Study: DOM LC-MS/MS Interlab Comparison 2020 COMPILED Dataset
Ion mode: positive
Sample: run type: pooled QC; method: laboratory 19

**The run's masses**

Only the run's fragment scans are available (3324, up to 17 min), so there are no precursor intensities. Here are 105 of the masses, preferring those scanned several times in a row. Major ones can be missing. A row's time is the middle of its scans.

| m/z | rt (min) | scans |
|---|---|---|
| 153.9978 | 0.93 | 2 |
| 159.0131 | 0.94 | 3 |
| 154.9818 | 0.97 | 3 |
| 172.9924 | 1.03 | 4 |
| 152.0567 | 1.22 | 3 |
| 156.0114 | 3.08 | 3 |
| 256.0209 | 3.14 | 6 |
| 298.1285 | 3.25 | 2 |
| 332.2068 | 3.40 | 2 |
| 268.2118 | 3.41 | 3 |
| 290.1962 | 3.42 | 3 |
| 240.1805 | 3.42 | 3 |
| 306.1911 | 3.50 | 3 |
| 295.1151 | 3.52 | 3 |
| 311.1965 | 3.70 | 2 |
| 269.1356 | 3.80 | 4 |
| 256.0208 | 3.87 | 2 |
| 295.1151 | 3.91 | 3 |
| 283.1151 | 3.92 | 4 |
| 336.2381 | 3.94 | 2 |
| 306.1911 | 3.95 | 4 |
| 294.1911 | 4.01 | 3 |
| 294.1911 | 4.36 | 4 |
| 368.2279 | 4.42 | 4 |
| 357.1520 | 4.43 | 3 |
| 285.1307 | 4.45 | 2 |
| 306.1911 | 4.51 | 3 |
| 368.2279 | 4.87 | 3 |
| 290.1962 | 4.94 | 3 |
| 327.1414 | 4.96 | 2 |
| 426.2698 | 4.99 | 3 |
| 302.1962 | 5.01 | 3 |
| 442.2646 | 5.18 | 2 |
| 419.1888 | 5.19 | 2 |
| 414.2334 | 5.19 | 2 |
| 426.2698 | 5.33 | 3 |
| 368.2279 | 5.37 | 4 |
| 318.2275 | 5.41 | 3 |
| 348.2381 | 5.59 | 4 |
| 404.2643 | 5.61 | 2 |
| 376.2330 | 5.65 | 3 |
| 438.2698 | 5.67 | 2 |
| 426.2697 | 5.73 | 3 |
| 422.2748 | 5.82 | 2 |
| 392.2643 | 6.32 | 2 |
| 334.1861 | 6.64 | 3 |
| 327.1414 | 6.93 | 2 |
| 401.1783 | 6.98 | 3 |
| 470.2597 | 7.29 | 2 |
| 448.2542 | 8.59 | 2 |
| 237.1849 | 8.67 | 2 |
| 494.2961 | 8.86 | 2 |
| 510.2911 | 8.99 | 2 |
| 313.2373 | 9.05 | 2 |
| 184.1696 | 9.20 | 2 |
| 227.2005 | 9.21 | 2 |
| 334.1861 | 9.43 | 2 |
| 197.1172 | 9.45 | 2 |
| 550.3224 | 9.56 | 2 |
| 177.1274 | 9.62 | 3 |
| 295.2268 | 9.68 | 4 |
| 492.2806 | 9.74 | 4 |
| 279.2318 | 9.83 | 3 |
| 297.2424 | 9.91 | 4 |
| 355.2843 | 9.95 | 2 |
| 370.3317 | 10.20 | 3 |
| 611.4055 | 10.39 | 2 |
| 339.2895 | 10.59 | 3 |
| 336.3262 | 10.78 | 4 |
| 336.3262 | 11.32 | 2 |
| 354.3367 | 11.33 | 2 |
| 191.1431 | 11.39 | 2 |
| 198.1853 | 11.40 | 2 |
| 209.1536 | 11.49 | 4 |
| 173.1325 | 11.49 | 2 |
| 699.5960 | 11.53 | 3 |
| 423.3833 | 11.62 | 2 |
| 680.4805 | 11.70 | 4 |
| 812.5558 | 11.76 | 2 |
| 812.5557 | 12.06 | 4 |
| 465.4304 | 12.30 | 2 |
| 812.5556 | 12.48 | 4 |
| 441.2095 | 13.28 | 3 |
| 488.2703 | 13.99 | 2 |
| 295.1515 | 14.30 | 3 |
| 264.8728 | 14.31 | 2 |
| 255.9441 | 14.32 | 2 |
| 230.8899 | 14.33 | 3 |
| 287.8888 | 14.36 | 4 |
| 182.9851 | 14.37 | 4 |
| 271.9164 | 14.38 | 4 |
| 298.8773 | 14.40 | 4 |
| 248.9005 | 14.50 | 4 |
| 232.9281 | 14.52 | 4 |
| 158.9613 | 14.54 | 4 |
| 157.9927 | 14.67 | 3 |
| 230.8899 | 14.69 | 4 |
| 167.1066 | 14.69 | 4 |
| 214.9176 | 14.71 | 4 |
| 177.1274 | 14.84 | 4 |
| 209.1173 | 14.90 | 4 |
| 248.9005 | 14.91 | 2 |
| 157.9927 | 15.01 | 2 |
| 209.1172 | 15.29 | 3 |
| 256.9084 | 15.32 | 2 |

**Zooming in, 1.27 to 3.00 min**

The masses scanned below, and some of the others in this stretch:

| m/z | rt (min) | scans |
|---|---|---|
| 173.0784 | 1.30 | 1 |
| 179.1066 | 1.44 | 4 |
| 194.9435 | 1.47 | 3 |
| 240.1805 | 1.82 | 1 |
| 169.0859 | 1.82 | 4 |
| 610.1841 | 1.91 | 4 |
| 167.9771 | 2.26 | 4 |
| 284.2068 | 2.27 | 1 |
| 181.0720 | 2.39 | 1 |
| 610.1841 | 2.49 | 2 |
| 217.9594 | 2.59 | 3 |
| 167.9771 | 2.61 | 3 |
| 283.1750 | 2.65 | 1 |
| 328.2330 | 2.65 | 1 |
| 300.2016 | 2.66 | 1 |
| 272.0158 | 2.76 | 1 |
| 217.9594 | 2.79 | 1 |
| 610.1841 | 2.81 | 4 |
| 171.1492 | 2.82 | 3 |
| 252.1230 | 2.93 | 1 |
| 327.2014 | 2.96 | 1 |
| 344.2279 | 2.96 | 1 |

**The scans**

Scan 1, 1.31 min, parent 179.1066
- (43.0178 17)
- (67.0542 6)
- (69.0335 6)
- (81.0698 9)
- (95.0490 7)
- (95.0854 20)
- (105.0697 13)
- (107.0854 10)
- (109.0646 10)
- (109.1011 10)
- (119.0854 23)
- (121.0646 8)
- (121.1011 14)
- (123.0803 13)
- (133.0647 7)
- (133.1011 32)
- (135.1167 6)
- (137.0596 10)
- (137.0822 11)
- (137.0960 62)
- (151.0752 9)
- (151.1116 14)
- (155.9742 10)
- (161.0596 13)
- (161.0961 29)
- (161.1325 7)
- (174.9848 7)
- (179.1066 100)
Ion C11H15O2+, likely [M+H]+ of C11H14O2; structure open.
Chance of each structure for C11H14O2 [M+H]+:
  3-acetyl-2,4,4-trimethylcyclohexa-2,5-dien-1-one, CC(=O)C1=C(C)C(=O)C=CC1(C)C 16%
  2,6-dimethyl-6-(2-oxopropyl)cyclohexa-2,4-dien-1-one, CC(=O)CC1(C)C=CC=C(C)C1=O 10%
  5-acetyl-4,6,6-trimethylcyclohexa-2,4-dien-1-one, CC(=O)C1=C(C)C=CC(=O)C1(C)C 7%
  something else 67%
Fragment ions:
  43.0178 C2H3O+ loss of C9H12O
  67.0542 C5H7+ loss of C6H8O2
  69.0335 C4H5O+ loss of C7H10O
  81.0698 C6H9+ loss of C5H6O2
  95.0490 C6H7O+ loss of C5H8O
  95.0854 C7H11+ loss of C4H4O2
  105.0697 C8H9+ loss of C3H6O2
  107.0854 C8H11+ loss of C3H4O2
  109.0646 C7H9O+ loss of C4H6O
  109.1011 C8H13+ loss of C3H2O2
  119.0854 C9H11+ loss of C2H4O2
  121.0646 C8H9O+ loss of C3H6O
  133.0647 C9H9O+ loss of C2H6O
  133.1011 C10H13+ loss of CH2O2
  135.1167 C10H15+ loss of CO2
  137.0596 C8H9O2+ loss of C3H6
  151.0752 C9H11O2+ loss of C2H4
  151.1116 C10H15O+ loss of CO
  161.0961 C11H13O+ loss of H2O
  179.1066 C11H15O2+ precursor

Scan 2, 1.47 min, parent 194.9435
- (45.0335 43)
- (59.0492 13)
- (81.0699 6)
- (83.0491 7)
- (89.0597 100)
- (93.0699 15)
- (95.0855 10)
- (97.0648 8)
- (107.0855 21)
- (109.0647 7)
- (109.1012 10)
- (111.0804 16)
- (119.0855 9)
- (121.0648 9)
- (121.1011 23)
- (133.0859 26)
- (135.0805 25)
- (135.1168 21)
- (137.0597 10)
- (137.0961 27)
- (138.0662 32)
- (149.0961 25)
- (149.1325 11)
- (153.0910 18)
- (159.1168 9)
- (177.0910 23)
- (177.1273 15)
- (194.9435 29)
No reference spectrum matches. No formula scored well.

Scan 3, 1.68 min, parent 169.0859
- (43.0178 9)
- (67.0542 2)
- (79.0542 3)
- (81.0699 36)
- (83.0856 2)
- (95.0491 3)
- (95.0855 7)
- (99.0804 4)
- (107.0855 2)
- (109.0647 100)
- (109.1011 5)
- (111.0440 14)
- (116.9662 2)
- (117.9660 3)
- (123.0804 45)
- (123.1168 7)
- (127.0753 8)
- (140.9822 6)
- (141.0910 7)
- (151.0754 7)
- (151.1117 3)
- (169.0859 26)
Ion C9H13O3+, likely [M+H]+ of C9H12O3; structure open.
Chance of each structure for C9H12O3 [M+H]+:
  3-methyl-2-(3-oxobutyl)-2H-furan-5-one, CC(=O)CCC1OC(=O)C=C1C 27%
  3,5-dimethyl-5-(2-oxopropyl)furan-2-one, CC(=O)CC1(C)C=C(C)C(=O)O1 14%
  CC(=O)CCC1=C(C)COC1=O (in silico) 5%
  something else 54%
Fragment ions:
  43.0178 C2H3O+ loss of C7H10O2
  81.0699 C6H9+ loss of C3H4O3
  95.0855 C7H11+ loss of C2H2O3
  109.0647 C7H9O+ loss of C2H4O2
  111.0440 C6H7O2+ loss of C3H6O
  127.0753 C7H11O2+ loss of C2H2O
  141.0910 C8H13O2+ loss of CO
  151.0754 C9H11O2+ loss of H2O
  169.0859 C9H13O3+ precursor

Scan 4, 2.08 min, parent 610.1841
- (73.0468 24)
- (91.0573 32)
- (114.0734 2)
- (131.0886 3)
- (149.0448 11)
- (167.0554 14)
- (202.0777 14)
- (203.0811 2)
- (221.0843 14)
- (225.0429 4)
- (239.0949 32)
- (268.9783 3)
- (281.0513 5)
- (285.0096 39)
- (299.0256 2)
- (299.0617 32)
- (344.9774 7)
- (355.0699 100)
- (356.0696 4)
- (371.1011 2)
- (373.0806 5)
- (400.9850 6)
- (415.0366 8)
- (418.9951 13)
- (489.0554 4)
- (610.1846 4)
Likely siloxane background ion.

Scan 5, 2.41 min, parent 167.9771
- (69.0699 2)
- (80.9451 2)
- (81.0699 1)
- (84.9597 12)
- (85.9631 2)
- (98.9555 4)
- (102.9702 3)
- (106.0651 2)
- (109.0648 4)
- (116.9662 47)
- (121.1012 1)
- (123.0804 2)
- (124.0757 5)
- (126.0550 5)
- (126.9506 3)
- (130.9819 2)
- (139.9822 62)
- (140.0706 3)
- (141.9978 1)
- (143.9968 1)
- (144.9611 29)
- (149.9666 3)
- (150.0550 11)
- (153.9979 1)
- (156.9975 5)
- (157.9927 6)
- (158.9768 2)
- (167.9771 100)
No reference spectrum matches. No formula scored well. Neutral losses: CO to 139.9822.

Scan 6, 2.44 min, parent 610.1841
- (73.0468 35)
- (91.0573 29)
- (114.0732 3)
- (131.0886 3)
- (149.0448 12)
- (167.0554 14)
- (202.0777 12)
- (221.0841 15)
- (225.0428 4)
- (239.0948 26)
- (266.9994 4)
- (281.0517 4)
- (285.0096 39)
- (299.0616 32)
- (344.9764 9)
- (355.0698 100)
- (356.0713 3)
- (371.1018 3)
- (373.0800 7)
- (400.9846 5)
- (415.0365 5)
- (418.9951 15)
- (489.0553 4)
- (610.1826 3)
Likely siloxane background ion.

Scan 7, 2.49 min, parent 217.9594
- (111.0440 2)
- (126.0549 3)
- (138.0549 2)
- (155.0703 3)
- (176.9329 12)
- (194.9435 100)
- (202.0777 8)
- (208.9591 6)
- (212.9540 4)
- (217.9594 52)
Probably not a sample metabolite as such: salt cluster ion, C4H7NO3NaK2+.

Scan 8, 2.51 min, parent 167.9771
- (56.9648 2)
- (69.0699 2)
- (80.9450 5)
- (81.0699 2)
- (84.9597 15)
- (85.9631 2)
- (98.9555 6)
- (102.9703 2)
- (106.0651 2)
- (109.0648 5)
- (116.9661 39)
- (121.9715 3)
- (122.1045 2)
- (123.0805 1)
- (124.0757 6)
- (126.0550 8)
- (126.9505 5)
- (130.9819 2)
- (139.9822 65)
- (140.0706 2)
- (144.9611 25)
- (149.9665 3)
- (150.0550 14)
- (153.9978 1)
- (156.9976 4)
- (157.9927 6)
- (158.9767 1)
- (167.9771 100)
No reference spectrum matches. No formula scored well. Neutral losses: CO to 139.9822.

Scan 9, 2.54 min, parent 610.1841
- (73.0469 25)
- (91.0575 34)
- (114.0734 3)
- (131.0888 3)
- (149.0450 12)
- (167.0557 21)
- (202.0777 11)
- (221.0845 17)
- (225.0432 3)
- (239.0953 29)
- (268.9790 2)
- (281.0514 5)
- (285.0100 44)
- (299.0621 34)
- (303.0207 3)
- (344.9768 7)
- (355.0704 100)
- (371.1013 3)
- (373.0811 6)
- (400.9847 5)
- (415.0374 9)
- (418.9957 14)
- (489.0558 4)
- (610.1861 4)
Likely siloxane background ion.

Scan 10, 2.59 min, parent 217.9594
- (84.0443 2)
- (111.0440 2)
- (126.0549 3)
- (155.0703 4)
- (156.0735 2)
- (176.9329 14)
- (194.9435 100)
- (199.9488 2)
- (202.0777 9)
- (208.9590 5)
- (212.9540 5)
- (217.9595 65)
Probably not a sample metabolite as such: salt cluster ion, C4H7NO3NaK2+.

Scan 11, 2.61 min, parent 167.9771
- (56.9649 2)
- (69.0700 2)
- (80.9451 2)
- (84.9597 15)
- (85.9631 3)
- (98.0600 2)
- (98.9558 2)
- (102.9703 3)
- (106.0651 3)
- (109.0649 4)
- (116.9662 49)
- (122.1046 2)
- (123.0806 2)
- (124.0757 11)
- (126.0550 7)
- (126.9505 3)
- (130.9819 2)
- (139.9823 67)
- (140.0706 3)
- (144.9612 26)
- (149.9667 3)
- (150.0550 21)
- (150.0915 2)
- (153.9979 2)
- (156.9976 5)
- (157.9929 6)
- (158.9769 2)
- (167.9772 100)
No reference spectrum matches. No formula scored well. Neutral losses: CO to 139.9823.

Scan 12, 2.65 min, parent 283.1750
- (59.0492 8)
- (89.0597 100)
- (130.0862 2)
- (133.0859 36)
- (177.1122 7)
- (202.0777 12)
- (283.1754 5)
C12H26O7, seen as [M+H]+. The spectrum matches Hexaethylene glycol, OCCOCCOCCOCCOCCOCCO (MSI level 2). No standard was run, so an isomer is possible.
Fragment ions:
  89.0597 C4H9O2+ (piece *CCOCCO)
  133.0859 C6H13O3+ (piece *CCOCCOCCO)
  177.1122 C8H17O4+ (piece *CCOCCOCCOCCO)
  283.1754 C12H27O7+ precursor

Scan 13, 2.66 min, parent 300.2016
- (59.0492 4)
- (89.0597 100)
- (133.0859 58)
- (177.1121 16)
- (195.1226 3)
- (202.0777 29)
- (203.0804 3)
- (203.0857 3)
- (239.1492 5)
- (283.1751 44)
Elutes with scan 12, and the two masses fit one molecule, C12H26O7, as [M+H]+ there and [M+NH4]+ here. [M+NH4]+ of C12H26O7: Hexaethylene glycol, OCCOCCOCCOCCOCCOCCO. Class: Organooxygen compounds.
Chance of each structure for C12H26O7 [M+NH4]+:
  Hexaethylene glycol, OCCOCCOCCOCCOCCOCCO 93%
  something else 7%
Fragment ions:
  59.0492 C3H7O+
  89.0597 C4H9O2+ (piece *CCOCCO)
  133.0859 C6H13O3+ (piece *CCOCCOCCO)
  239.1492 C10H23O6+ (piece *OCCOCCOCCOCCOCCO)
  283.1751 C12H27O7+ loss of NH3

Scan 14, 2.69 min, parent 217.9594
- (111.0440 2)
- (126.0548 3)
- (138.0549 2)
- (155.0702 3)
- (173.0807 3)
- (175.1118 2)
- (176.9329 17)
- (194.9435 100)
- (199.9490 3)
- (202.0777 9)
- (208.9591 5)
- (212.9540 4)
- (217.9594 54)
Probably not a sample metabolite as such: salt cluster ion, C4H7NO3NaK2+.

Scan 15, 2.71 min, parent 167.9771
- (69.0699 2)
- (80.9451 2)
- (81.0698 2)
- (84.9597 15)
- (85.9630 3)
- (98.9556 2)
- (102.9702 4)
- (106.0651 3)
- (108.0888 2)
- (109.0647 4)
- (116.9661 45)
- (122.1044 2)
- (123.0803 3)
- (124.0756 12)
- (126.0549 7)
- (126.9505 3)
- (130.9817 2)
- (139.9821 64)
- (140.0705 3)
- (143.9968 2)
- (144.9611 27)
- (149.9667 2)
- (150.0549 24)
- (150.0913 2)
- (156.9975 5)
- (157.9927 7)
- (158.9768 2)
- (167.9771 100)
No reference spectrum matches. No formula scored well. Neutral losses: CO to 139.9821.

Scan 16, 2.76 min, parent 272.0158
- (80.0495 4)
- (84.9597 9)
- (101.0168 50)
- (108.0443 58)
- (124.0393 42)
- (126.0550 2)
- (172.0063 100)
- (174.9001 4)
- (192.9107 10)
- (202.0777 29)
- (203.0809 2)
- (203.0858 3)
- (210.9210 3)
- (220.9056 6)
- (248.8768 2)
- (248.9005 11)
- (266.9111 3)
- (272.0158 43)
Ion C9H10N3O3S2+, likely [M+H]+ of C9H9N3O3S2; structure open. Class: Benzene and substituted derivatives.
Chance of each structure for C9H9N3O3S2 [M+H]+:
  Nc1ccc(S(=O)(=O)Nc2nccs2)cc1O (in silico) 13%
  4-(hydroxyamino)-N-(1,3-thiazol-2-yl)benzenesulfonamide, O=S(=O)(Nc1nccs1)c1ccc(NO)cc1 4%
  3-amino-4-hydroxy-N-(1,3-thiazol-2-yl)benzenesulfonamide, Nc1cc(S(=O)(=O)Nc2nccs2)ccc1O 4%
  something else 79%
Fragment ions:
  101.0168 C3H5N2S+ loss of C6H5NO3S
  108.0443 C6H6NO+ loss of C3H4N2O2S2
  124.0393 C6H6NO2+ loss of C3H4N2OS2
  172.0063 C6H6NO3S+ loss of C3H4N2S
  272.0158 C9H10N3O3S2+ precursor

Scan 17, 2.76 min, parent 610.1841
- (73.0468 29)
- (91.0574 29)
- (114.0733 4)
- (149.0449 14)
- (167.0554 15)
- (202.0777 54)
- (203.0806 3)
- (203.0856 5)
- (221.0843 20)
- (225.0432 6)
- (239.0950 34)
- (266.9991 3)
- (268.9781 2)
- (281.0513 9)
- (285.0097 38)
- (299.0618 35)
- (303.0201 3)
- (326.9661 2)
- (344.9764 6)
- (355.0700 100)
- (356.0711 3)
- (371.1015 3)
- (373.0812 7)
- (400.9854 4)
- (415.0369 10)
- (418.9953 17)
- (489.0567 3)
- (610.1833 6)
Likely siloxane background ion.

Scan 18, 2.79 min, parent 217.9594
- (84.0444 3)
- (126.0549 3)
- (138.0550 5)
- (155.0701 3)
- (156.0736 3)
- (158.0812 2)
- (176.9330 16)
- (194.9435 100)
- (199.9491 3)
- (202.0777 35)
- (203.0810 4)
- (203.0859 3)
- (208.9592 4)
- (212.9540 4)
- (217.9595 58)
Probably not a sample metabolite as such: salt cluster ion, C4H7NO3NaK2+.

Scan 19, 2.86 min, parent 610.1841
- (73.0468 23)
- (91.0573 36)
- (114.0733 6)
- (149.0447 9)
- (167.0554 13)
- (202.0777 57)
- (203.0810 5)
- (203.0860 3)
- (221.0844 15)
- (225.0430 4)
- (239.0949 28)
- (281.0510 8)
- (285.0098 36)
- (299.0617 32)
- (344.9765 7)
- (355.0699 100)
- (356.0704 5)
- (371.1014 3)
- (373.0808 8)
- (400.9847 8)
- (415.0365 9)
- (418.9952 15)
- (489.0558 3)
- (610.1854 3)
Likely siloxane background ion.

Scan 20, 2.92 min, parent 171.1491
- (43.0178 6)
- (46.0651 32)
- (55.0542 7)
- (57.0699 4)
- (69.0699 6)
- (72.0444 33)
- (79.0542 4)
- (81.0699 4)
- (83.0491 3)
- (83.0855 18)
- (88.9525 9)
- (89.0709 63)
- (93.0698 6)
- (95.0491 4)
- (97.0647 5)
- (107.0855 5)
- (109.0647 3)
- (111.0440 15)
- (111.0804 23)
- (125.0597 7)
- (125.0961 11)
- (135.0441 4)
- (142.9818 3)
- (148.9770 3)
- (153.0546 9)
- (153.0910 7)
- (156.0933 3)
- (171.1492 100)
Ion C9H19N2O+, likely [M+H]+ of C9H18N2O; structure open.
Chance of each structure for C9H18N2O [M+H]+:
  3-Cyclohexyl-1,1-dimethylurea, CN(C)C(=O)NC1CCCCC1 38%
  something else 62%
Fragment ions:
  43.0178 C2H3O+ loss of C7H16N2
  46.0651 C2H8N+ loss of C7H11NO
  55.0542 C4H7+ loss of C5H12N2O
  57.0699 C4H9+ loss of C5H10N2O
  69.0699 C5H9+ loss of C4H10N2O
  72.0444 C3H6NO+ loss of C6H13N
  79.0542 C6H7+
  81.0699 C6H9+ loss of C3H10N2O
  83.0491 C5H7O+ loss of C4H12N2
  83.0855 C6H11+ loss of C3H8N2O
  89.0709 C3H9N2O+ loss of C6H10
  93.0698 C7H9+
  97.0647 C6H9O+ loss of C3H10N2
  107.0855 C8H11+
  111.0804 C7H11O+ loss of C2H8N2
  171.1492 C9H19N2O+ precursor

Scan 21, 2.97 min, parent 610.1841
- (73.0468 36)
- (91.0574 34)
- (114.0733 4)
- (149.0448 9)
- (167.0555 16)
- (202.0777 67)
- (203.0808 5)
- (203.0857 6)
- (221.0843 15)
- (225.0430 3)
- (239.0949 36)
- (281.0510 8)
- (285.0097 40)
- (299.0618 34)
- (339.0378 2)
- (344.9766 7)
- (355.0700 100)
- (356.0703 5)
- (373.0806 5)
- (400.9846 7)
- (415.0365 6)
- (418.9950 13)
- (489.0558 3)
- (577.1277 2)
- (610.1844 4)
Likely siloxane background ion.

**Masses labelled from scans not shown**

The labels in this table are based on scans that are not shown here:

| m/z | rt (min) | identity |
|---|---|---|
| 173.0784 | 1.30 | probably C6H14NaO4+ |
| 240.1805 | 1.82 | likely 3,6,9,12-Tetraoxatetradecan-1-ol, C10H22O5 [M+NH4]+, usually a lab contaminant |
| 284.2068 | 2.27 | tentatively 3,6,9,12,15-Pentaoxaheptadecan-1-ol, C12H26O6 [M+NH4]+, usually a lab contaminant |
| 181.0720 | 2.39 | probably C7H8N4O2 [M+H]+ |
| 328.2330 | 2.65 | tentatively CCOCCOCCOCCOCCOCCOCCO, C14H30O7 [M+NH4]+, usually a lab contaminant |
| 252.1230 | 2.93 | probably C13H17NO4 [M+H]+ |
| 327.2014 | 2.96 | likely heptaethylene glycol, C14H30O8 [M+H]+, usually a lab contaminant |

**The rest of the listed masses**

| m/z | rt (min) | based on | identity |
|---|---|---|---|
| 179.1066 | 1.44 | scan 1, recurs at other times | probably C11H14O2 [M+H]+ (perhaps background, or a peak's tail) |
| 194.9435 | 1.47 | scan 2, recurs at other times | not assigned (perhaps background, or a peak's tail) |
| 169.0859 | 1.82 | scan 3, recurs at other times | probably C9H12O3 [M+H]+ (perhaps background, or a peak's tail) |
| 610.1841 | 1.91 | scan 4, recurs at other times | probably a siloxane background ion (perhaps background, or a peak's tail) |
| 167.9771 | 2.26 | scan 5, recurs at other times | not assigned (perhaps background, or a peak's tail) |
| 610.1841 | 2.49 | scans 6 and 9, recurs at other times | probably a siloxane background ion (perhaps background, or a peak's tail) |
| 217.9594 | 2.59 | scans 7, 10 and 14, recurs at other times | probably a salt cluster ion (perhaps background, or a peak's tail) |
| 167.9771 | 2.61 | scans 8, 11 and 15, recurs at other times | not assigned (perhaps background, or a peak's tail) |
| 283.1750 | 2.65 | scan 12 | putatively Hexaethylene glycol, C12H26O7 [M+H]+, usually a lab contaminant |
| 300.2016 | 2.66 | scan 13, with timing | probably [M+NH4]+ of the molecule that gives 283.1750 (putatively Hexaethylene glycol), usually a lab contaminant |
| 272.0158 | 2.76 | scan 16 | probably C9H9N3O3S2 [M+H]+ |
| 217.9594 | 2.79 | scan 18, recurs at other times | probably a salt cluster ion (perhaps background, or a peak's tail) |
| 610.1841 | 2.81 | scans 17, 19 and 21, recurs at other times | probably a siloxane background ion (perhaps background, or a peak's tail) |
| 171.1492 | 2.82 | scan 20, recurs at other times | probably C9H18N2O [M+H]+ (perhaps background, or a peak's tail) |
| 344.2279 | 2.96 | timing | probably [M+NH4]+ of the molecule that gives 327.2014 (likely heptaethylene glycol), usually a lab contaminant |

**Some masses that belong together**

- At 2.65 min, 2 masses probably come from one molecule, putatively Hexaethylene glycol (C12H26O7), usually a lab contaminant: 283.1750 [M+H]+ and 300.2016 [M+NH4]+.
- At 2.96 min, 2 masses probably come from one molecule, likely heptaethylene glycol (C14H30O8), usually a lab contaminant: 327.2014 [M+H]+ and 344.2279 [M+NH4]+.